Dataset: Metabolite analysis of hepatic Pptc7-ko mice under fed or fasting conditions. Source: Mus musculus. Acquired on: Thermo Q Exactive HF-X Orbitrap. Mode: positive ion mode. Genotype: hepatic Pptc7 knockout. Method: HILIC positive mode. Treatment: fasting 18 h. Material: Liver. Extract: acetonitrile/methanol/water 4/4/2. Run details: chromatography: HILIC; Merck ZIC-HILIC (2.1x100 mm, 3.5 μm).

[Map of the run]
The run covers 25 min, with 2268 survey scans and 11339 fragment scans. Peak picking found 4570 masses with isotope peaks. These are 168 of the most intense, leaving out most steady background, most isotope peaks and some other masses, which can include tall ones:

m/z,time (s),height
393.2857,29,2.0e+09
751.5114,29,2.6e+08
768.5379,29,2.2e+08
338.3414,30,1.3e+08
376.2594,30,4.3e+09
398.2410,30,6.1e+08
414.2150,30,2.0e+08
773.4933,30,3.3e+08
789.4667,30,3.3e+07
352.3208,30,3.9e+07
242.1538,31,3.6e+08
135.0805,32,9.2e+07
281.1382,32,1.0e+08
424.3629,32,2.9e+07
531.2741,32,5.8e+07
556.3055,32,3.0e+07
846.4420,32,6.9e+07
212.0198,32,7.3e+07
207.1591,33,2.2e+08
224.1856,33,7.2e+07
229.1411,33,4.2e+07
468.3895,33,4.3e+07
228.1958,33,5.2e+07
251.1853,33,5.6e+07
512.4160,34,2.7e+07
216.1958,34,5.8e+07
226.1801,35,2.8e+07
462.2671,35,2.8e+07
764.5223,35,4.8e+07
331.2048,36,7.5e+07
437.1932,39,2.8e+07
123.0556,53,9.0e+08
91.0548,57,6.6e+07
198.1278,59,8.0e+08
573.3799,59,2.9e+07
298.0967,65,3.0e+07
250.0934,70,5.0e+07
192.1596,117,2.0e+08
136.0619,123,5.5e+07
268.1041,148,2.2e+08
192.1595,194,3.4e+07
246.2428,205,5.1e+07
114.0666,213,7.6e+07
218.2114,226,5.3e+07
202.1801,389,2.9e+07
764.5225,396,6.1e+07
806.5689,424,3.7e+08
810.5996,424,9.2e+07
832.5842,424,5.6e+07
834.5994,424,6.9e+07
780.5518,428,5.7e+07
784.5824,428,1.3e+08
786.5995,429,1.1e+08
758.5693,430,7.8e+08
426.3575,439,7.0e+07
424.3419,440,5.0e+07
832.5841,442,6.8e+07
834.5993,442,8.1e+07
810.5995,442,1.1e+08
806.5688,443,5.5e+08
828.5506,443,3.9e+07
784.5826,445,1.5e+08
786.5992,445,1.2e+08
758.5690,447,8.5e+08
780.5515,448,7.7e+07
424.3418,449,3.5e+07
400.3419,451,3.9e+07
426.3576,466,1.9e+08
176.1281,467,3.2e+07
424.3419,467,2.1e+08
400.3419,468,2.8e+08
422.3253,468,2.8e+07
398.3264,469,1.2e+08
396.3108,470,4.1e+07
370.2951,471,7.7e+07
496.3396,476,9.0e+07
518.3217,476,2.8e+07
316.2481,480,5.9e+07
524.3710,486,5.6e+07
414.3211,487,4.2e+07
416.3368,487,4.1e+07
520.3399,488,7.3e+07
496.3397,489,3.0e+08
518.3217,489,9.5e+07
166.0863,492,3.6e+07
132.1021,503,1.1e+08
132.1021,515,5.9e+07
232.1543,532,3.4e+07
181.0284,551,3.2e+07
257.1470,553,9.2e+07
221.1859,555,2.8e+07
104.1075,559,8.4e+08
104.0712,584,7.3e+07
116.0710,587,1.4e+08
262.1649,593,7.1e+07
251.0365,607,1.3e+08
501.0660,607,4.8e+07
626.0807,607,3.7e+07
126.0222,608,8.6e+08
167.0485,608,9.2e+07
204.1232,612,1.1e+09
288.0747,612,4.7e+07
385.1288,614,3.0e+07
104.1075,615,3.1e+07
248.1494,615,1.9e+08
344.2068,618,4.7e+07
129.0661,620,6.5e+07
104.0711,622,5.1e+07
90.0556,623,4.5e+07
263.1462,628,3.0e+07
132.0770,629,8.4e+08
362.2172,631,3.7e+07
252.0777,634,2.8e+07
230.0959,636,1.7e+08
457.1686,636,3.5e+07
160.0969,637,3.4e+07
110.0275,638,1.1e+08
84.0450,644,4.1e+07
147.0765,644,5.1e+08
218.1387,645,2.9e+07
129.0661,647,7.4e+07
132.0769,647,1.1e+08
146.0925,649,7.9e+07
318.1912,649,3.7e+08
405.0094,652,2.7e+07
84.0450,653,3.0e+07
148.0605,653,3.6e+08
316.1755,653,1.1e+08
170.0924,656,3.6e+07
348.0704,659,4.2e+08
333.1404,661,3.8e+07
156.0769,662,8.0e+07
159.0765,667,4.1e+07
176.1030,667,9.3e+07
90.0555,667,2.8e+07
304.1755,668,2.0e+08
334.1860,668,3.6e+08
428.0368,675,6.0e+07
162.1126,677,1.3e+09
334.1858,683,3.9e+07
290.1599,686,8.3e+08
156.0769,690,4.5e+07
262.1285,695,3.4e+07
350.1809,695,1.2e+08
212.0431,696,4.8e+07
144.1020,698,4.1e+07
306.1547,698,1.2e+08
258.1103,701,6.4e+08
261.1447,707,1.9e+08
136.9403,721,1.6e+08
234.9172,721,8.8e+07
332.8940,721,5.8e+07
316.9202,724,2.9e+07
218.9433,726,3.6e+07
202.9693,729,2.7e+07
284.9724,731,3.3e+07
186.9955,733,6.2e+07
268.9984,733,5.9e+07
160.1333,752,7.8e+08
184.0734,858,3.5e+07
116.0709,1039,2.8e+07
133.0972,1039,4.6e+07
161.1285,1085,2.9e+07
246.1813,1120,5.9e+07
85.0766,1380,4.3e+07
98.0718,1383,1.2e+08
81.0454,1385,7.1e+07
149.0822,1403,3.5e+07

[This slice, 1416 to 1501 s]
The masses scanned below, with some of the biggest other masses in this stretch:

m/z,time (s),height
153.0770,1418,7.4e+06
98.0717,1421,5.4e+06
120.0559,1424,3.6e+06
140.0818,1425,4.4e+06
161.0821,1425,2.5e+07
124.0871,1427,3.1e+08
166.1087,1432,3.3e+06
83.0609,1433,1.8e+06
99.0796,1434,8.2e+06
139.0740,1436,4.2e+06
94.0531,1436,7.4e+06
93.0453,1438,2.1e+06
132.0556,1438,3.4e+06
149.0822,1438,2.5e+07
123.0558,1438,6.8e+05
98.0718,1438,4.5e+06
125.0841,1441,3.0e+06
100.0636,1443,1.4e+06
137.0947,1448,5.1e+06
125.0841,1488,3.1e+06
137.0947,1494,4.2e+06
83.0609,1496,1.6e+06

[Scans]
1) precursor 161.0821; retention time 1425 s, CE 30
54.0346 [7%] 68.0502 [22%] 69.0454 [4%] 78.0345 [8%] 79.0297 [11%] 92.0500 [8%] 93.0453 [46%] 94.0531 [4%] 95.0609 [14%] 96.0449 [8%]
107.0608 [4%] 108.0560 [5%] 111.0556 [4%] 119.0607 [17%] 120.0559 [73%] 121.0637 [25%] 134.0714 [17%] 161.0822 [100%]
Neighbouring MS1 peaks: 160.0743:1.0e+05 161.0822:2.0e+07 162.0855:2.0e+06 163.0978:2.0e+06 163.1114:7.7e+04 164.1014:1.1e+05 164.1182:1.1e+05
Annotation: Composition C8H9N4+; not identified further. (p = 1.00).
Annotated peaks:
- m/z 161.0822 C8H9N4+ (precursor)
- m/z 134.0714 C7H8N3+ (loss of HCN)
- m/z 121.0637 C6H7N3+•
- m/z 120.0559 C6H6N3+ (loss of C2H3N)
- m/z 119.0607 C7H7N2+ (loss of CH2N2)
- m/z 108.0560 C5H6N3+ (loss of C3H3N)
- m/z 107.0608 C6H7N2+ (loss of C2H2N2)
- m/z 95.0609 C5H7N2+ (loss of C3H2N2)
- m/z 93.0453 C5H5N2+ (loss of C3H4N2)
- m/z 92.0500 C6H6N+ (loss of C2H3N3)
- m/z 79.0297 C4H3N2+ (loss of C4H6N2)
- m/z 78.0345 C5H4N+ (loss of C3H5N3)
- m/z 69.0454 C3H5N2+ (loss of C5H4N2)
- m/z 68.0502 C4H6N+ (loss of C4H3N3)
- m/z 54.0346 C3H4N+

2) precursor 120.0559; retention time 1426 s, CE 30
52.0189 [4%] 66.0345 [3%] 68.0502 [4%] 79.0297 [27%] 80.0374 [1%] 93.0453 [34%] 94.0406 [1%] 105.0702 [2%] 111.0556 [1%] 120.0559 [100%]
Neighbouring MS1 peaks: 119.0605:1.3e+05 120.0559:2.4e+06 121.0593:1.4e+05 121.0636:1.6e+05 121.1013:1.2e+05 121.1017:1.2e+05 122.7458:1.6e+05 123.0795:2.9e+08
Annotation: Composition C6H6N3+; not identified further. (p = 1.00).
Annotated peaks:
- m/z 120.0559 C6H6N3+ (precursor)
- m/z 93.0453 C5H5N2+ (loss of HCN)
- m/z 79.0297 C4H3N2+ (loss of C2H3N)
- m/z 66.0345 C4H4N+ (loss of C2H2N2)
- m/z 52.0189 C3H2N+ (loss of C3H4N2)

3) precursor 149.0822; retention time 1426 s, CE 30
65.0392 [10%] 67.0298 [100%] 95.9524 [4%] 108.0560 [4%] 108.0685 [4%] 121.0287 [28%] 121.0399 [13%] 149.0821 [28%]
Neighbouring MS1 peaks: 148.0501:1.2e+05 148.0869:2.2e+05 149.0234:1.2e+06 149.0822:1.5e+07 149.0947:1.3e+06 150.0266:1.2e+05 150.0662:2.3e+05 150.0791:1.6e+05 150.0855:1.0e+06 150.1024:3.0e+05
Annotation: Composition C7H9N4+; not identified further. (p = 0.98).
Annotated peaks:
- m/z 149.0821 C7H9N4+ (precursor)
- m/z 67.0298 C3H3N2+ (loss of C4H6N2)
- m/z 65.0392 C5H5+ (loss of C2H4N4)
Ranked candidates for C7H8N4 [M+H]+:
- (2,6-dimethylpyrimidin-4-yl)cyanamide, Cc1cc(NC#N)nc(C)n1, p=0.40
- 5,7-dimethyl-[1,2,4]triazolo[1,5-a]pyrimidine, Cc1cc(C)n2ncnc2n1, p=0.08
- (4,6-Dimethylpyrimidin-2-yl)cyanamide, Cc1cc(C)nc(NC#N)n1, p=0.06
- something else, p=0.46

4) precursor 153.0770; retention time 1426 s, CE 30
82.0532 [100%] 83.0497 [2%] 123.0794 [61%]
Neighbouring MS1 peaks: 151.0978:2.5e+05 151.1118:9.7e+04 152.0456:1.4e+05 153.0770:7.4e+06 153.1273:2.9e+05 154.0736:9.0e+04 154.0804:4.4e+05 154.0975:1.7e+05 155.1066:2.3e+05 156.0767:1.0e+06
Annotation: Likely formula C6H8N4O ([M+H]+, ion C6H9N4O+). (p = 0.83).
Ranked candidates for C6H8N4O [M+H]+:
- 2-methyl-5-(nitrosomethyl)pyrimidin-4-amine, Cc1ncc(CN=O)c(N)n1, p=0.08
- N-(2,6-dimethylpyrimidin-4-yl)nitrous amide, Cc1cc(NN=O)nc(C)n1, p=0.04
- something else, p=0.88

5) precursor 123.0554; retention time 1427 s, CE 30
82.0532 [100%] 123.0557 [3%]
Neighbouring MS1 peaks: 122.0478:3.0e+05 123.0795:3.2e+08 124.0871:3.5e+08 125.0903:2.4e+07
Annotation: Composition C6H7N2O+; not identified further. (p = 0.91)

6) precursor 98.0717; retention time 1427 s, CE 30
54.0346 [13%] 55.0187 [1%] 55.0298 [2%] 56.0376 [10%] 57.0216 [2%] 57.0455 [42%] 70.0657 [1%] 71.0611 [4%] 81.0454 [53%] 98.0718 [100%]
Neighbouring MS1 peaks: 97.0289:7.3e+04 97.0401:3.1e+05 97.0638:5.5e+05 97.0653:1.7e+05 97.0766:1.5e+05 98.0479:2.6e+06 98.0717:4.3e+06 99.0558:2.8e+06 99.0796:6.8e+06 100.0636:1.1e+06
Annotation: Composition C4H8N3+; not identified further. (p = 1.00).
Annotated peaks:
- m/z 98.0718 C4H8N3+ (precursor)
- m/z 81.0454 C4H5N2+ (loss of NH3)
- m/z 71.0611 C3H7N2+ (loss of HCN)
- m/z 57.0455 C2H5N2+ (loss of C2H3N)
- m/z 54.0346 C3H4N+ (loss of CH4N2)

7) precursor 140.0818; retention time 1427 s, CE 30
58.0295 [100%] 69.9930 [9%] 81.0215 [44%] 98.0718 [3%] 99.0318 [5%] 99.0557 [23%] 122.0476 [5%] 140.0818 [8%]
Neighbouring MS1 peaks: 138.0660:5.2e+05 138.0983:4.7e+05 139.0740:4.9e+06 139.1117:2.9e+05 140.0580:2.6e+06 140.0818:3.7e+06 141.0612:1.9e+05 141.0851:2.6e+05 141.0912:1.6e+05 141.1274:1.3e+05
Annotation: Composition C6H10N3O+; not identified further. (p = 0.99).
Annotated peaks:
- m/z 140.0818 C6H10N3O+ (precursor)
- m/z 99.0557 C4H7N2O+ (loss of C2H3N)
- m/z 81.0215 C4H3NO+•
- m/z 58.0295 C2H4NO+ (loss of C4H6N2)
Ranked candidates for C6H9N3O [M+H]+:
- 2-methoxy-4,6-dimethyl-1,3,5-triazine, COc1nc(C)nc(C)n1, p=0.11
- something else, p=0.89

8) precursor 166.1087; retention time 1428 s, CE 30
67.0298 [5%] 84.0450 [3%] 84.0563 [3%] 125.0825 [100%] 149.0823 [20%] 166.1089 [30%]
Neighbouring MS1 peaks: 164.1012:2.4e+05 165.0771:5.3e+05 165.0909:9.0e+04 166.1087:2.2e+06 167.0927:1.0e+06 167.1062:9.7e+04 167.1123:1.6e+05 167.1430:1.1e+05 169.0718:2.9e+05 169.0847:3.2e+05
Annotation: Composition C7H12N5+; not identified further. (p = 1.00).
Annotated peaks:
- m/z 166.1089 C7H12N5+ (precursor)
- m/z 149.0823 C7H9N4+ (loss of NH3)
- m/z 125.0825 C5H9N4+ (loss of C2H3N)
- m/z 67.0298 C3H3N2+ (loss of C4H9N3)

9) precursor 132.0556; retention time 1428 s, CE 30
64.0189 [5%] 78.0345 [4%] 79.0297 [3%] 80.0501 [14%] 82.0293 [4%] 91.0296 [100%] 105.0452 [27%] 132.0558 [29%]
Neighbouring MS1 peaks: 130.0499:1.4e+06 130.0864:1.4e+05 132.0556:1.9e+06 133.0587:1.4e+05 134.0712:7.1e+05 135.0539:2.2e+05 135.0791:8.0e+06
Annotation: Composition C7H6N3+; not identified further. (p = 1.00).
Annotated peaks:
- m/z 132.0558 C7H6N3+ (precursor)
- m/z 105.0452 C6H5N2+ (loss of HCN)
- m/z 91.0296 C5H3N2+ (loss of C2H3N)
- m/z 78.0345 C5H4N+ (loss of C2H2N2)
- m/z 64.0189 C4H2N+ (loss of C3H4N2)

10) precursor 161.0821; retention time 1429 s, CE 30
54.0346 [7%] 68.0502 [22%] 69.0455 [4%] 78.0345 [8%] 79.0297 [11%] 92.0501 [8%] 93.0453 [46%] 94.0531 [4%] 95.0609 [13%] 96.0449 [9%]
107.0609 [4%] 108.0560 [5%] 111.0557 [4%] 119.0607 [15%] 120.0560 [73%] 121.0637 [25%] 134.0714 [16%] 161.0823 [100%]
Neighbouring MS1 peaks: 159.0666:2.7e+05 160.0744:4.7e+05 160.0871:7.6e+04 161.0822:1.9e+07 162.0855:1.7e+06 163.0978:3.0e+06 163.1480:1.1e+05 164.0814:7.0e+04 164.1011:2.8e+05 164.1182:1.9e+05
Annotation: Composition C8H9N4+; not identified further. (p = 1.00).
Annotated peaks:
- m/z 161.0823 C8H9N4+ (precursor)
- m/z 134.0714 C7H8N3+ (loss of HCN)
- m/z 121.0637 C6H7N3+•
- m/z 120.0560 C6H6N3+ (loss of C2H3N)
- m/z 119.0607 C7H7N2+ (loss of CH2N2)
- m/z 108.0560 C5H6N3+ (loss of C3H3N)
- m/z 107.0609 C6H7N2+ (loss of C2H2N2)
- m/z 95.0609 C5H7N2+ (loss of C3H2N2)
- m/z 93.0453 C5H5N2+ (loss of C3H4N2)
- m/z 92.0501 C6H6N+ (loss of C2H3N3)
- m/z 79.0297 C4H3N2+ (loss of C4H6N2)
- m/z 78.0345 C5H4N+ (loss of C3H5N3)
- m/z 69.0455 C3H5N2+ (loss of C5H4N2)
- m/z 68.0502 C4H6N+ (loss of C4H3N3)
- m/z 54.0346 C3H4N+

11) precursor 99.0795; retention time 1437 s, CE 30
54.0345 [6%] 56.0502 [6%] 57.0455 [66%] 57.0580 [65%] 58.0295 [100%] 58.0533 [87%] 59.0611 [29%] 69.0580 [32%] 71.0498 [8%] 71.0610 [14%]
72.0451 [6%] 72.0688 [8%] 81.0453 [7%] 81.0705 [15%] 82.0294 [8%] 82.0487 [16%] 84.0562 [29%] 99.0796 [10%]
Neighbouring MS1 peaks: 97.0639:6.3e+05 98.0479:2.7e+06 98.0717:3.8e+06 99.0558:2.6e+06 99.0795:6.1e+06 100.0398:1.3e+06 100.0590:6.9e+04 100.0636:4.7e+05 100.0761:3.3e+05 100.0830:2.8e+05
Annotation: Fragments with one fitting formula: 84.0562 C3H6N3+, 81.0705 C6H9+, 71.0610 C3H7N2+, 71.0498 C4H7O+.

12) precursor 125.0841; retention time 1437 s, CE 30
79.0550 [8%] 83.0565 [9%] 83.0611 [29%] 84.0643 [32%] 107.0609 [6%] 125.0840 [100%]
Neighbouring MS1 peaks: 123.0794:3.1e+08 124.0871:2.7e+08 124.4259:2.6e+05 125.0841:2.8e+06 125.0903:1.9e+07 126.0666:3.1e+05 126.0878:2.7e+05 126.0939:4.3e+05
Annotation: Fragments with one fitting formula: 83.0611 C4H7N2+. The spectrum may be mixed.

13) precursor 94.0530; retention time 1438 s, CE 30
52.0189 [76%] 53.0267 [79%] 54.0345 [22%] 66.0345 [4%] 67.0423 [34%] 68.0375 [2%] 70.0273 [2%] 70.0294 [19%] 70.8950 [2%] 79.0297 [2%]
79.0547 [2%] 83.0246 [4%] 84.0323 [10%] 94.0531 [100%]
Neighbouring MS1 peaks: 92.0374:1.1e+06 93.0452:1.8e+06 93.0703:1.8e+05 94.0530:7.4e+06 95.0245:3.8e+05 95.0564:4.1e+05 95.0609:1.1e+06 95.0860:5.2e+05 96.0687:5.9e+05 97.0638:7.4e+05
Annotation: Mass differences fit HCN to 67.0423.

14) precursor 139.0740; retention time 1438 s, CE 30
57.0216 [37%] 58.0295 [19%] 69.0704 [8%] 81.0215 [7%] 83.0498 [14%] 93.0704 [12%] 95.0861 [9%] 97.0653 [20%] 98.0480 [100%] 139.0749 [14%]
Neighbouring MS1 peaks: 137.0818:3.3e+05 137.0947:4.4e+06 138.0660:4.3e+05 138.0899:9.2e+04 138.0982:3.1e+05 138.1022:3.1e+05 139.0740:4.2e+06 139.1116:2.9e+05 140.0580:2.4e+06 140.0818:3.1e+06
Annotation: Fragments with one fitting formula: 97.0653 C6H9O+, 95.0861 C7H11+, 93.0704 C7H9+, 83.0498 C5H7O+, 69.0704 C5H9+.

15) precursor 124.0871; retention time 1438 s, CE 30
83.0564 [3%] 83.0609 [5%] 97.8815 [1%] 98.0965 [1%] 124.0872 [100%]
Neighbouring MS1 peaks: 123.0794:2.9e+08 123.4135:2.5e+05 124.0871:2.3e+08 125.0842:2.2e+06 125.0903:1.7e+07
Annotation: Tentative composition C6H10N3+. A better scan would help confirm this.

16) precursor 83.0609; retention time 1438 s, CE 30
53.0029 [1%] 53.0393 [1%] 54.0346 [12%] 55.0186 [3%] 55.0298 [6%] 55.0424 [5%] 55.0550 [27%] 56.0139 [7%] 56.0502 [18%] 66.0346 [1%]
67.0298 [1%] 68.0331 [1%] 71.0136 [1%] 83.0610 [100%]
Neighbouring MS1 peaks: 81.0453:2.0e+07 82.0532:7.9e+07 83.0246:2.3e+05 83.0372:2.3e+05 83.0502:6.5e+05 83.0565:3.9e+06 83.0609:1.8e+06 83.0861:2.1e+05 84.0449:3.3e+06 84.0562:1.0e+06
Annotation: Tentative composition C4H7N2+. (p = 0.80) The spectrum may be mixed.
Annotated peaks:
- m/z 83.0610 C4H7N2+ (precursor)
- m/z 56.0502 C3H6N+ (loss of HCN)
- m/z 55.0298 C2H3N2+ (loss of C2H4)
- m/z 54.0346 C3H4N+ (loss of CH3N)
Ranked candidates for C4H6N2 [M+H]+:
- Fomepizole, Cc1cn[nH]c1, p=0.31
- propanimidoyl cyanide, CCC(=N)C#N, p=0.07
- 4-methylimidazole, Cc1cnc[nH]1, p=0.06
- 2-Methylimidazole, Cc1ncc[nH]1, p=0.05
- something else, p=0.51

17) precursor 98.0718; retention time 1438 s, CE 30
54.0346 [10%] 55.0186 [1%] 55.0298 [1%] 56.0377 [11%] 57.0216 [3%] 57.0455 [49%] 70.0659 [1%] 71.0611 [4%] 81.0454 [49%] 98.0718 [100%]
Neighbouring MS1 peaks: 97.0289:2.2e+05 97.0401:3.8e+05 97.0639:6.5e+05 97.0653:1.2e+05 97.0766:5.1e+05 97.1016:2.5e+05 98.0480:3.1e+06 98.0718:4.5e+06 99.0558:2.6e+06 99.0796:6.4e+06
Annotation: Mass differences fit NH3 to 81.0454. Fragments with one fitting formula: 81.0454 C4H5N2+, 71.0611 C3H7N2+.

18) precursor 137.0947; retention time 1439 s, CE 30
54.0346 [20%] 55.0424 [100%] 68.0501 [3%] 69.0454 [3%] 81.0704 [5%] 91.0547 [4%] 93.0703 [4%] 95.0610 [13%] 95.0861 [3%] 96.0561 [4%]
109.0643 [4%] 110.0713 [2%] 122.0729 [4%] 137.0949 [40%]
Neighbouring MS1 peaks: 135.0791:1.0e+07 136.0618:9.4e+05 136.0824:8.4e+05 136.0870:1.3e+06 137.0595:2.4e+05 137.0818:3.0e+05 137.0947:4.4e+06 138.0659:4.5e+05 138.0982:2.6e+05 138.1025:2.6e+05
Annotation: Fragments with one fitting formula: 95.0610 C5H7N2+, 81.0704 C6H9+.

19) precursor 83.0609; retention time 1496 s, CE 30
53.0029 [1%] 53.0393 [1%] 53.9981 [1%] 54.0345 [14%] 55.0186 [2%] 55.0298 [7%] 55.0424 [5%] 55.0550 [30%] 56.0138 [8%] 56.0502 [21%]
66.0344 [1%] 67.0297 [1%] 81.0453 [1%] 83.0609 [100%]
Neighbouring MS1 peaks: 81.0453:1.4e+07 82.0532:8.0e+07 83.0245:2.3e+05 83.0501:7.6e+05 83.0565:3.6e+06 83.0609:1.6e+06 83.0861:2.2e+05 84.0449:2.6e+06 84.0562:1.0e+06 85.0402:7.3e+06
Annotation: Tentative composition C4H7N2+. (p = 0.80) The spectrum may be mixed.
Annotated peaks:
- m/z 83.0609 C4H7N2+ (precursor)
- m/z 66.0344 C4H4N+ (loss of NH3)
- m/z 56.0502 C3H6N+ (loss of HCN)
- m/z 55.0298 C2H3N2+ (loss of C2H4)
- m/z 54.0345 C3H4N+ (loss of CH3N)
Ranked candidates for C4H6N2 [M+H]+:
- Fomepizole, Cc1cn[nH]c1, p=0.31
- propanimidoyl cyanide, CCC(=N)C#N, p=0.07
- 4-methylimidazole, Cc1cnc[nH]1, p=0.06
- 2-Methylimidazole, Cc1ncc[nH]1, p=0.05
- something else, p=0.51

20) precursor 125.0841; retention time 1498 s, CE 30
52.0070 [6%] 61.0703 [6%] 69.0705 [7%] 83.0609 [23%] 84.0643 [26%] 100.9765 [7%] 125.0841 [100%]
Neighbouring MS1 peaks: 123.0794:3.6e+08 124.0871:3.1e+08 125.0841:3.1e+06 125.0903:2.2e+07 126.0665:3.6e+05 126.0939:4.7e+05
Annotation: Fragments with one fitting formula: 83.0609 C4H7N2+, 69.0705 C5H9+. The spectrum may be mixed.

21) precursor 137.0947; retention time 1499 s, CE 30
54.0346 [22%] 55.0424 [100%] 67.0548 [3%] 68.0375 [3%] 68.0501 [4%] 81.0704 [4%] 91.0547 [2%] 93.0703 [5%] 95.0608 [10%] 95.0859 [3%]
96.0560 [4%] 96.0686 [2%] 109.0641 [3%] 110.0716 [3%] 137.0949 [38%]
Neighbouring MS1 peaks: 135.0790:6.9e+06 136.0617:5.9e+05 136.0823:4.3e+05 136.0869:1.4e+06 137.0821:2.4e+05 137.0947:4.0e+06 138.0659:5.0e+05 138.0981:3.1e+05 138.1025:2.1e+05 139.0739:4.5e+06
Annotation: Fragments with one fitting formula: 95.0608 C5H7N2+, 93.0703 C7H9+.

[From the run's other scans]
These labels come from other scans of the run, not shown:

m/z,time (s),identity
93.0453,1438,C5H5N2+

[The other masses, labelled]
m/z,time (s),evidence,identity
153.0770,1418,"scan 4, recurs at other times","probably C6H8N4O [M+H]+ (perhaps background, or a peak's tail)"
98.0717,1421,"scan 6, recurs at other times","C4H8N3+ (perhaps background, or a peak's tail)"
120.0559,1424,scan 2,C6H6N3+
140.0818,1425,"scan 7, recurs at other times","C6H10N3O+ (perhaps background, or a peak's tail)"
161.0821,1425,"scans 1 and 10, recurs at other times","C8H9N4+ (perhaps background, or a peak's tail)"
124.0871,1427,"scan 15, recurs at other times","tentatively C6H10N3+ (perhaps background, or a peak's tail)"
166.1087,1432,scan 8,C7H12N5+
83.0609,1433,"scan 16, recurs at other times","tentatively C4H7N2+ (the spectrum may be mixed) (perhaps background, or a peak's tail)"
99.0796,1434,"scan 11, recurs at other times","unassigned (perhaps background, or a peak's tail)"
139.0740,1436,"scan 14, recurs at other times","unassigned (perhaps background, or a peak's tail)"
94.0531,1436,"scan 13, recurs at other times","unassigned (perhaps background, or a peak's tail)"
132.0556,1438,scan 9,C7H6N3+
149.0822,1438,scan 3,C7H9N4+
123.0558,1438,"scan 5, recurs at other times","C6H7N2O+ (perhaps background, or a peak's tail)"
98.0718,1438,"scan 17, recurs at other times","unassigned (perhaps background, or a peak's tail)"
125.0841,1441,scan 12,unassigned
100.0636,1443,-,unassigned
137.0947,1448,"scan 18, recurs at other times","unassigned (perhaps background, or a peak's tail)"
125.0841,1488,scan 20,unassigned
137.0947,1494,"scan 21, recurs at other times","unassigned (perhaps background, or a peak's tail)"
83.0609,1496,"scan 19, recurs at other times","tentatively C4H7N2+ (the spectrum may be mixed) (perhaps background, or a peak's tail)"